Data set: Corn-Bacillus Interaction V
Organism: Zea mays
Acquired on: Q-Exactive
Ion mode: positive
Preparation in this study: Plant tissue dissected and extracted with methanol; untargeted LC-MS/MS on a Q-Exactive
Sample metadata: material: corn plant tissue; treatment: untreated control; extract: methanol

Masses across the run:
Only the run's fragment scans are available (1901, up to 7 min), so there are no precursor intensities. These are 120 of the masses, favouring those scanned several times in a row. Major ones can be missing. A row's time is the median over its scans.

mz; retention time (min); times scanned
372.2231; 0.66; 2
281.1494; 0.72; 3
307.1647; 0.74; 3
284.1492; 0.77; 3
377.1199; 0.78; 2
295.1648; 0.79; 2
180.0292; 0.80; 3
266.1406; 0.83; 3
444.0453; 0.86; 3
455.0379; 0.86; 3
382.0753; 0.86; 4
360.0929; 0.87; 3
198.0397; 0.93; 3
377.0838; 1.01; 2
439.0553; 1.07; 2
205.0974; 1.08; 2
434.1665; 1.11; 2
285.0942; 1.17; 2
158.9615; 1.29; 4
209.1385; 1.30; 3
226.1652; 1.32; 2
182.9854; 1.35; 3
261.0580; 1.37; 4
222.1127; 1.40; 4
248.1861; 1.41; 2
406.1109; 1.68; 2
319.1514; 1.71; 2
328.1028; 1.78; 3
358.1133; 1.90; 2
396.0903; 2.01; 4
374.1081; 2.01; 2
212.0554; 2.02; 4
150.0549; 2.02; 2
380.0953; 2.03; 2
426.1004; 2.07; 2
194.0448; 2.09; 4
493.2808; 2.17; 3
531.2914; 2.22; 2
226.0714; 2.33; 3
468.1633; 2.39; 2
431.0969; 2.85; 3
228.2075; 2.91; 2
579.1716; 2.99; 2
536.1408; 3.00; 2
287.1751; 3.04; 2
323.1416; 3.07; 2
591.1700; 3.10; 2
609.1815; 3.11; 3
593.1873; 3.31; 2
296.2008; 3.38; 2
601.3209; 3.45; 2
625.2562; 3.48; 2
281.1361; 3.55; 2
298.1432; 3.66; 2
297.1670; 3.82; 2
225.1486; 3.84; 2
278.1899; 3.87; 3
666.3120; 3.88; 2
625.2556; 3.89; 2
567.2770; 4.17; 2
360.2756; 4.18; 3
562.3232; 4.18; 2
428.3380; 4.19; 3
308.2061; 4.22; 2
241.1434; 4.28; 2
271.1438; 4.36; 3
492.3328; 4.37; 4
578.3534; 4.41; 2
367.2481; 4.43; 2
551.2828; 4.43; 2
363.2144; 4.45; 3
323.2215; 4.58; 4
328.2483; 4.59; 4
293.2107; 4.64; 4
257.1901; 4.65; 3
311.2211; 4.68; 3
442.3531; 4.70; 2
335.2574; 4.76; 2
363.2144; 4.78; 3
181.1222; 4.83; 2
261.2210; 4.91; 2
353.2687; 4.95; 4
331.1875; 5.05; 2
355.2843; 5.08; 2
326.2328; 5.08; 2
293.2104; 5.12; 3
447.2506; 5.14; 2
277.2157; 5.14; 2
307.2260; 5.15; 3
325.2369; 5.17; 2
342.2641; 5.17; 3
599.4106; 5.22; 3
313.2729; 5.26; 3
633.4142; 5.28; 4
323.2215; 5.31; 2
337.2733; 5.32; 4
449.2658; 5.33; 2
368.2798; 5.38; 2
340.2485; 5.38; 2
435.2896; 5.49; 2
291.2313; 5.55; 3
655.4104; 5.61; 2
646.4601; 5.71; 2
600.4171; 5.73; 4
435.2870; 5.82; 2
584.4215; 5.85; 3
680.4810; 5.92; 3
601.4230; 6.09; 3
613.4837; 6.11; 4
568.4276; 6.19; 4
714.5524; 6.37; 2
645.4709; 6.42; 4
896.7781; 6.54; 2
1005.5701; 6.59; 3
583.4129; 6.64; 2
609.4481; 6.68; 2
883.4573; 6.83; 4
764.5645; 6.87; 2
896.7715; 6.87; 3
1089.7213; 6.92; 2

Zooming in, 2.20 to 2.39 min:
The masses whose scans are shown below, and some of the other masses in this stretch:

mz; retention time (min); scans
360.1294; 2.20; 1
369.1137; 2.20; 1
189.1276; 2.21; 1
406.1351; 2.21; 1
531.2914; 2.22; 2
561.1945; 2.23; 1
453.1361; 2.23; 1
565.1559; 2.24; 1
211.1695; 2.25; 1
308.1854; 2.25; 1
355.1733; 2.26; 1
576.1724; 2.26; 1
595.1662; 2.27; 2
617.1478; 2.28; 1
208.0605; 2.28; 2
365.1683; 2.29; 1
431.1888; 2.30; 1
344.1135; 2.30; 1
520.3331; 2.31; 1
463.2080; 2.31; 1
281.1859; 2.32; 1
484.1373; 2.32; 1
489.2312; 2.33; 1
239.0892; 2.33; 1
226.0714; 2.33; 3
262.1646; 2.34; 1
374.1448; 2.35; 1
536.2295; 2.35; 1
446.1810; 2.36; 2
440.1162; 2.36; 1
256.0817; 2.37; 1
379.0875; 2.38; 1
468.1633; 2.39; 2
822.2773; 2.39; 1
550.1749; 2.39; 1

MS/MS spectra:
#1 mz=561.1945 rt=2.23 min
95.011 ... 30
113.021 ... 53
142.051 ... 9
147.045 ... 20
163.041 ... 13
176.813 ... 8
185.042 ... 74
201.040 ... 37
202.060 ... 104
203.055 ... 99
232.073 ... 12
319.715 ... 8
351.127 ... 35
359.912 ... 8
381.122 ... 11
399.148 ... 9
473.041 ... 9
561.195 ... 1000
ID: Tentatively COc1cc(C(OC2OC(CO)C(O)C(O)C2O)C(CO)Oc2ccc(C=CCO)cc2OC)ccc1O or a related isomer (C26H34O12, [M+Na]+). Class: Organooxygen compounds.
Ranked candidates for C26H34O12 [M+Na]+: COc1cc(C(OC2OC(CO)C(O)C(O)C2O)C(CO)Oc2ccc(C=CCO)cc2OC)ccc1O 23% | COc1ccc(C(OC2OC(CO)C(O)C(O)C2O)C(CO)Oc2ccc(C=CCO)cc2OC)cc1O 10% | Citrusin A, COc1cc(C=CCO)ccc1OC(CO)C(O)c1ccc(OC2OC(CO)C(O)C(O)C2O)c(OC)c1 6% | COc1cc(C(O)C(COC2OC(CO)C(O)C(O)C2O)Oc2ccc(C=CCO)cc2OC)ccc1O 5% | something else 56%
Peaks: 95.011 C3H4NaO2+ | 113.021 C3H6NaO3+ | 147.045 C9H7O2+ | 185.042 C6H10NaO5+ | 201.040 C8H9O6+ | 202.060 C10H11NaO3+• | 203.055 C8H11O6+ | 232.073 C13H12O4+• | 561.195 C26H34NaO12+ precursor

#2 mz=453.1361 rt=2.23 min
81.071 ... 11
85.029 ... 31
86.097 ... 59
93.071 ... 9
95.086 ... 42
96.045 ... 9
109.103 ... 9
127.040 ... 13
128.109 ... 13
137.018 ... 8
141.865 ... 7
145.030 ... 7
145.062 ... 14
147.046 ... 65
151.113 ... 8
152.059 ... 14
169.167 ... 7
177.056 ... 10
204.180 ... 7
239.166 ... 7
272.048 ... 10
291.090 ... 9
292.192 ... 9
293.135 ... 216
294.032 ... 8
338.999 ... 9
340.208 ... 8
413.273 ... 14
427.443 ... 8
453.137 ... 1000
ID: By mass alone: 95.086 C7H11+, 86.097 C5H12N+, 85.029 C4H5O2+.

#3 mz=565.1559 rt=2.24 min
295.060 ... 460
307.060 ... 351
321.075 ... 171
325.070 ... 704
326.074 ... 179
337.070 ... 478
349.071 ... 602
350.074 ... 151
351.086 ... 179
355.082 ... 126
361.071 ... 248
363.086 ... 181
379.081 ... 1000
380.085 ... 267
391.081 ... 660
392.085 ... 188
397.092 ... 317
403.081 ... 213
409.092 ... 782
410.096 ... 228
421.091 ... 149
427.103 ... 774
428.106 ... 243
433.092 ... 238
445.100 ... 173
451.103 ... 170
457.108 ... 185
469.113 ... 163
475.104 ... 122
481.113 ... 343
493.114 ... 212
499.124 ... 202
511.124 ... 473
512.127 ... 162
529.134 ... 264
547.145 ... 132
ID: Ion formula C26H29O14+; adduct and structure open. Class: Flavonoids.
Peaks: 295.060 C17H11O5+ | 307.060 C18H11O5+ | 321.075 C19H13O5+ | 325.070 C18H13O6+ | 337.070 C19H13O6+ | 351.086 C20H15O6+ | 355.082 C19H15O7+ | 397.092 C21H17O8+ (C5H12O6 lost) | 403.081 C23H15O7+ | 421.091 C23H17O8+ | 427.103 C22H19O9+ (C4H10O5 lost) | 433.092 C24H17O8+ | 445.100 C18H21O13+ (C8H8O lost) | 451.103 C24H19O9+ | 469.113 C24H21O10+ | 475.104 C26H19O9+ | 481.113 C25H21O10+ | 493.114 C26H21O10+ | 499.124 C25H23O11+ | 511.124 C26H23O11+ (3 H2O lost) | 529.134 C26H25O12+ (2 H2O lost) | 547.145 C26H27O13+ (H2O lost)

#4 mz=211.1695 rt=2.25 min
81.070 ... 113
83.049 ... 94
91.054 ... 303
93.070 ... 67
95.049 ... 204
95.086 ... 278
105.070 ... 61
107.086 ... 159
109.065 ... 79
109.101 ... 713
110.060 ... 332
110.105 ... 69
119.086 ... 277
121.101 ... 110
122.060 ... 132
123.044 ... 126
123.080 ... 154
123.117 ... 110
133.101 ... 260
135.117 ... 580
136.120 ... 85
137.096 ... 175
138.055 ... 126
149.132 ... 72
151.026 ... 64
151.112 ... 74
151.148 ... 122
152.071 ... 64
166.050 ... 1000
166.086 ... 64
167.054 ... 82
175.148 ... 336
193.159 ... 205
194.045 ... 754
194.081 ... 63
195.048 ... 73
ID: Ion C13H23O2+, likely [M+H]+ of C13H22O2; structure open.
Peaks: 81.070 C6H9+ (C7H14O2 lost) | 83.049 C5H7O+ (C8H16O lost) | 91.054 C7H7+ | 93.070 C7H9+ (C6H14O2 lost) | 95.049 C6H7O+ (C7H16O lost) | 95.086 C7H11+ (C6H12O2 lost) | 105.070 C8H9+ | 107.086 C8H11+ (C5H12O2 lost) | 109.065 C7H9O+ (C6H14O lost) | 109.101 C8H13+ (C5H10O2 lost) | 123.080 C8H11O+ (C5H12O lost) | 123.117 C9H15+ (C4H8O2 lost) | 133.101 C10H13+ | 135.117 C10H15+ (C3H8O2 lost) | 137.096 C9H13O+ (C4H10O lost) | 149.132 C11H17+ (C2H6O2 lost) | 151.112 C10H15O+ (C3H8O lost) | 151.148 C11H19+ (C2H4O2 lost) | 175.148 C13H19+ (2 H2O lost) | 193.159 C13H21O+ (H2O lost)

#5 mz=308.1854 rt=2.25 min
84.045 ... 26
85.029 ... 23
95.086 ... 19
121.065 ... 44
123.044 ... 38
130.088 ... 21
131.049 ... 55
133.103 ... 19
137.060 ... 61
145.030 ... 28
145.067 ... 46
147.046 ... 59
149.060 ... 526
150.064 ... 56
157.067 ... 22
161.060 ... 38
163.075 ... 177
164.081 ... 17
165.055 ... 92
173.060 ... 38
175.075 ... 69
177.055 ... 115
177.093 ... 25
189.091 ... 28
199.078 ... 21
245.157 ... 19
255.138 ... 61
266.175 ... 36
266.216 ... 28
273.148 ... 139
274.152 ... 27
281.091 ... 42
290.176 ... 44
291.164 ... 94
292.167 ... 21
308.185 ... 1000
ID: Ion formula C17H26NO4+; adduct and structure open.
Peaks: 84.045 C4H6NO+ | 85.029 C4H5O2+ | 121.065 C8H9O+ (C9H17NO3 lost) | 123.044 C7H7O2+ (C10H19NO2 lost) | 131.049 C9H7O+ (C8H19NO3 lost) | 137.060 C8H9O2+ (C9H17NO2 lost) | 149.060 C9H9O2+ (C8H17NO2 lost) | 161.060 C10H9O2+ (C7H17NO2 lost) | 163.075 C10H11O2+ (C7H15NO2 lost) | 165.055 C9H9O3+ (C8H17NO lost) | 175.075 C11H11O2+ (C6H15NO2 lost) | 177.055 C10H9O3+ (C7H17NO lost) | 189.091 C12H13O2+ (C5H13NO2 lost) | 255.138 C17H19O2+ (2 H2O + NH3 lost) | 266.175 C15H24NO3+ (C2H2O lost) | 273.148 C17H21O3+ (H2O + NH3 lost) | 290.176 C17H24NO3+ (H2O lost) | 308.185 C17H26NO4+ precursor

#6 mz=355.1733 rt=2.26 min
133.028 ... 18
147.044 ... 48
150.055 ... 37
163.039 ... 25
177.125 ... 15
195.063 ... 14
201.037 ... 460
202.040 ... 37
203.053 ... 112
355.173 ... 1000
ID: Ion C16H28NaO7+, likely [M+Na]+ of C16H28O7; structure open.
Peaks: 147.044 C9H7O2+ | 163.039 C9H7O3+ | 201.037 C6H10NaO6+ (C10H18O lost) | 203.053 C6H12NaO6+ (C10H16O lost) | 355.173 C16H28NaO7+ precursor

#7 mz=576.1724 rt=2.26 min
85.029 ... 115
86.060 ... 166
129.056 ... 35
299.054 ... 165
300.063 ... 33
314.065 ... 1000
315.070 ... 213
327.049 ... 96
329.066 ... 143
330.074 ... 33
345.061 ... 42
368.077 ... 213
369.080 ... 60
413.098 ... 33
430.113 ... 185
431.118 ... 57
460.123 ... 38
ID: Best ion formula, uncertain: C27H30NO13+. A better scan would help confirm this.
Peaks: 85.029 C4H5O2+ | 86.060 C4H8NO+ | 299.054 C16H11O6+ | 314.065 C16H12NO6+ | 327.049 C17H11O7+ | 329.066 C17H13O7+ | 345.061 C17H13O8+ | 368.077 C19H14NO7+ | 430.113 C21H20NO9+ (C6H10O4 lost)

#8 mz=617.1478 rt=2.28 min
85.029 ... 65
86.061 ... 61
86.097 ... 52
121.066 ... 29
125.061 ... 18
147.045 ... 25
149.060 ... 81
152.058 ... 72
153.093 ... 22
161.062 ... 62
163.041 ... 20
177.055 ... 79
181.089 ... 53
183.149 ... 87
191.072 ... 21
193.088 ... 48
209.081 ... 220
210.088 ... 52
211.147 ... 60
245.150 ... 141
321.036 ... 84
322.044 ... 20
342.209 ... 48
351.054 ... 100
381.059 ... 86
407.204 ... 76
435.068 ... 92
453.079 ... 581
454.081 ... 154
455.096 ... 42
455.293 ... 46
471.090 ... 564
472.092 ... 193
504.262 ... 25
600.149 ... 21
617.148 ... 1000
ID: [M+Na]+ of C27H30O15; probably 2''-O-rhamnosylisoorietin, CC1OC(OC2C(c3c(O)cc4oc(-c5ccc(O)c(O)c5)cc(=O)c4c3O)OC(CO)C(O)C2O)C(O)C(O)C1O or a near isomer.
Peaks: 85.029 C4H5O2+ | 121.066 C8H9O+ | 149.060 C9H9O2+ | 177.055 C10H9O3+ | 209.081 C11H13O4+ | 211.147 C16H19+ | 321.036 C16H10NaO6+ | 435.068 C21H16NaO9+ (C6H14O6 lost) | 453.079 C21H18NaO10+ (C6H12O5 lost) | 471.090 C21H20NaO11+ (C6H10O4 lost) | 617.148 C27H30NaO15+ precursor

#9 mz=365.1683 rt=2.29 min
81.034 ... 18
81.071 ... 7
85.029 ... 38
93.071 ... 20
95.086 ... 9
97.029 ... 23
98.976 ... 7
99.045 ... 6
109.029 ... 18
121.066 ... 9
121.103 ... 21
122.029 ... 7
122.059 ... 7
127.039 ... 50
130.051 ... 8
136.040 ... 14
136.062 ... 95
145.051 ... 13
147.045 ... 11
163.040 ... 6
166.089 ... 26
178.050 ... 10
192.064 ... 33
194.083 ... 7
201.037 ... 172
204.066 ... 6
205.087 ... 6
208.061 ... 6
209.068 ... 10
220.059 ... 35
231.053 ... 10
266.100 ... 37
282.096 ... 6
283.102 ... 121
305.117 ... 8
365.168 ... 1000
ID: By mass alone: 109.029 C6H5O2+, 97.029 C5H5O2+, 95.086 C7H11+, 93.071 C7H9+, 85.029 C4H5O2+, 81.034 C5H5O+.

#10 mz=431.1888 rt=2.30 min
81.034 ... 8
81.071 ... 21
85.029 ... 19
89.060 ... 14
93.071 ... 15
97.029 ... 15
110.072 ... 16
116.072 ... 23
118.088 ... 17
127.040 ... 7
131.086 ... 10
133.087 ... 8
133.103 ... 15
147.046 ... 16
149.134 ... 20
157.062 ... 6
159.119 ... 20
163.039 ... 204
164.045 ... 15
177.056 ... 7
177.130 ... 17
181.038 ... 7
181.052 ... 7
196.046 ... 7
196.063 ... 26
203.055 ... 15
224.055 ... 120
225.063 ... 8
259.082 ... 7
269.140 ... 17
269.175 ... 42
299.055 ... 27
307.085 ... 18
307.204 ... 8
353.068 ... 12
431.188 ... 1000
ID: By mass alone: 131.086 C10H11+, 93.071 C7H9+, 89.060 C4H9O2+, 85.029 C4H5O2+, 81.071 C6H9+.

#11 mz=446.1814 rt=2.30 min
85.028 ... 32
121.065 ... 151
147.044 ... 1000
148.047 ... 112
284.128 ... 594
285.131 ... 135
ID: Tentatively O=C(C=Cc1ccc(OC2OC(CO)C(O)C(O)C2O)cc1)NCCc1ccc(O)cc1 or a related isomer (C23H27NO8, [M+H]+). Class: Organooxygen compounds.
Peaks: 121.065 C8H9O+ | 147.044 C9H7O2+ | 284.128 C17H18NO3+ (C6H10O5 lost)

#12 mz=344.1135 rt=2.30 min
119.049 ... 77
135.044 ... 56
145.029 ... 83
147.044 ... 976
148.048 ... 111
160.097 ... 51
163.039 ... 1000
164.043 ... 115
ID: Ion formula C18H18NO6+; adduct and structure open.
Peaks: 119.049 C8H7O+ | 135.044 C8H7O2+ | 145.029 C9H5O2+ (C9H13NO4 lost) | 147.044 C9H7O2+ (C9H11NO4 lost) | 163.039 C9H7O3+ (C9H11NO3 lost)

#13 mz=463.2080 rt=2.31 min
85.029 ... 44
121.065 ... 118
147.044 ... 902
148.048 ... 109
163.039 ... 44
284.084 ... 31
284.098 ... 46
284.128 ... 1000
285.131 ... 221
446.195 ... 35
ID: Elutes with scan 11, and the two masses fit one molecule, C23H27NO8, as [M+H]+ there and [M+NH4]+ here. That would make the ion C23H31N2O8+.
Ranked candidates for C23H27NO8 [M+NH4]+: O=C(C=Cc1ccc(O)cc1)NCCc1ccc(OC2OC(CO)C(O)C(O)C2O)cc1 21% | O=C(C=Cc1ccc(OC2OC(CO)C(O)C(O)C2O)cc1)NCCc1ccc(O)cc1 20% | something else 59%
Peaks: 85.029 C4H5O2+ | 121.065 C8H9O+ | 147.044 C9H7O2+ | 163.039 C9H7O3+ | 284.128 C17H18NO3+ (C6H13NO5 lost)

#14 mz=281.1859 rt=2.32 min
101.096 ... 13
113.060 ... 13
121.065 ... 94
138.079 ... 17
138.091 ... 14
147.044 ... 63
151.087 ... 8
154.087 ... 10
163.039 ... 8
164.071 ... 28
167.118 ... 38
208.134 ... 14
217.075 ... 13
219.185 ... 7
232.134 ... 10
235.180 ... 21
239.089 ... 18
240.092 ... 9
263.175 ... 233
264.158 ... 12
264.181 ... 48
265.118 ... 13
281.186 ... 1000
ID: Ion formula C15H25N2O3+; adduct and structure open.
Peaks: 101.096 C6H13O+ (C9H12N2O2 lost) | 113.060 C6H9O2+ (C9H16N2O lost) | 121.065 C8H9O+ (C7H16N2O2 lost) | 138.091 C8H12NO+ (C7H13NO2 lost) | 147.044 C9H7O2+ | 154.087 C8H12NO2+ (C7H13NO lost) | 164.071 C9H10NO2+ (C6H15NO lost) | 167.118 C9H15N2O+ (C6H10O2 lost) | 208.134 C12H18NO2+ (C3H7NO lost) | 232.134 C14H18NO2+ | 235.180 C14H23N2O+ (CH2O2 lost) | 263.175 C15H23N2O2+ (H2O lost) | 264.158 C15H22NO3+ (NH3 lost) | 281.186 C15H25N2O3+ precursor

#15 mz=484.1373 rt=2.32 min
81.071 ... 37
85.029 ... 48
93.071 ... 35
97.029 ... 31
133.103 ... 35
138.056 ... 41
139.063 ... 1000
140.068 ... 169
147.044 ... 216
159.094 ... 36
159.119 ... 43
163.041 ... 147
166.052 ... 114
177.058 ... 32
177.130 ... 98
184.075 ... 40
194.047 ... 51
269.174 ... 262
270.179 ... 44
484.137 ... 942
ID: Elutes with scan 11, and the two masses fit one molecule, C23H27NO8, as [M+H]+ there and [M+K]+ here. Tentatively O=C(C=Cc1ccc(OC2OC(CO)C(O)C(O)C2O)cc1)NCCc1ccc(O)cc1 or a related isomer (C23H27NO8, [M+K]+). Class: Organooxygen compounds. Another ion of the same compound would help confirm this.
Peaks: 85.029 C4H5O2+ | 139.063 C7H9NO2+• | 147.044 C9H7O2+ | 484.137 C23H27KNO8+ precursor

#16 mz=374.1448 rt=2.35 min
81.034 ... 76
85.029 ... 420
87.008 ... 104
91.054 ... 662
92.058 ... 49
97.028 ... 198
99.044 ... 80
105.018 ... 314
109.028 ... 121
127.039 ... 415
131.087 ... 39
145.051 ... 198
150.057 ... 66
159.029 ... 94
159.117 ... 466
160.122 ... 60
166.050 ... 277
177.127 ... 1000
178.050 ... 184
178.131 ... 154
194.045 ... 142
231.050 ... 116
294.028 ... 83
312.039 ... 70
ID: Ion formula C16H24NO9+; adduct and structure open.
Peaks: 81.034 C5H5O+ | 85.029 C4H5O2+ | 87.008 C3H3O3+ | 91.054 C7H7+ | 97.028 C5H5O2+ | 99.044 C5H7O2+ | 105.018 C3H5O4+ | 109.028 C6H5O2+ | 127.039 C6H7O3+ | 159.029 C6H7O5+ | 159.117 C12H15+ | 166.050 C8H8NO3+ | 177.127 C12H17O+ (C4H7NO8 lost) | 178.050 C9H8NO3+ (C7H16O6 lost) | 194.045 C9H8NO4+ (C7H16O5 lost) | 231.050 C9H11O7+ (C7H13NO2 lost)

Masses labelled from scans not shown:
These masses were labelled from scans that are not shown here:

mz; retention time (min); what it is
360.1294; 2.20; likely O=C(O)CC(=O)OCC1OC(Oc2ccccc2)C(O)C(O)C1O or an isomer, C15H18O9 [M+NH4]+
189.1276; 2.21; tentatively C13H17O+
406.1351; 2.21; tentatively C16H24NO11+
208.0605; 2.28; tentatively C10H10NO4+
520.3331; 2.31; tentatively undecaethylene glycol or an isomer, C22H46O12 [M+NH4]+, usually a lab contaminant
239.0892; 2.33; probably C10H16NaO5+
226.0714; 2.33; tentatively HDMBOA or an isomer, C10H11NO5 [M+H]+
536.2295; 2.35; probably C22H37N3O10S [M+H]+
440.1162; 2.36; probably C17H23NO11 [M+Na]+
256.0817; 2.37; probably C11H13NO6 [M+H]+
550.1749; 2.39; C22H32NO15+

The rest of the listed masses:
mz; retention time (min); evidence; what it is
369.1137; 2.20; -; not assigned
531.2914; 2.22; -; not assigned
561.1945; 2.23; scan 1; tentatively COc1cc(C(OC2OC(CO)C(O)C(O)C2O)C(CO)Oc2ccc(C=CCO)cc2OC)ccc1O or an isomer, C26H34O12 [M+Na]+
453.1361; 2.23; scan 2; not assigned
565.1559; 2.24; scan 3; C26H29O14+
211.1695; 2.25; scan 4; probably C13H22O2 [M+H]+
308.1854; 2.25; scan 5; C17H26NO4+
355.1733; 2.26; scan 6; probably C16H28O7 [M+Na]+
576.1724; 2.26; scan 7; tentatively C27H30NO13+
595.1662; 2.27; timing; probably [M+H]+ of the molecule that gives 617.1478 (likely 2''-O-rhamnosylisoorietin or an isomer)
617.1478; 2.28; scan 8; likely 2''-O-rhamnosylisoorietin or an isomer, C27H30O15 [M+Na]+
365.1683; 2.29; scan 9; not assigned
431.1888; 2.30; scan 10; not assigned
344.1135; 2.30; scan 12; C18H18NO6+
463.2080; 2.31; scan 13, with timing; probably [M+NH4]+ of the molecule that gives 446.1810 (C23H27NO8)
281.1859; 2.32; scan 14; C15H25N2O3+
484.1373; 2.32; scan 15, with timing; probably [M+K]+ of the molecule that gives 446.1810 (C23H27NO8)
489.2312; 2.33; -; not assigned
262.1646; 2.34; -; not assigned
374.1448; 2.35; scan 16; C16H24NO9+
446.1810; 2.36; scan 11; tentatively O=C(C=Cc1ccc(OC2OC(CO)C(O)C(O)C2O)cc1)NCCc1ccc(O)cc1 or an isomer, C23H27NO8 [M+H]+
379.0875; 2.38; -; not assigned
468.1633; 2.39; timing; probably [M+Na]+ of the molecule that gives 446.1810 (C23H27NO8)
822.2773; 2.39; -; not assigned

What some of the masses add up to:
- At 2.28 min, 2 masses probably come from one molecule, likely 2''-O-rhamnosylisoorietin or an isomer (C27H30O15): 617.1478 [M+Na]+ and 595.1662 [M+H]+.
- At 2.36 min, 4 masses probably come from one molecule, tentatively O=C(C=Cc1ccc(OC2OC(CO)C(O)C(O)C2O)cc1)NCCc1ccc(O)cc1 or an isomer (C23H27NO8): 446.1810 [M+H]+, 468.1633 [M+Na]+, 463.2080 [M+NH4]+ and 484.1373 [M+K]+.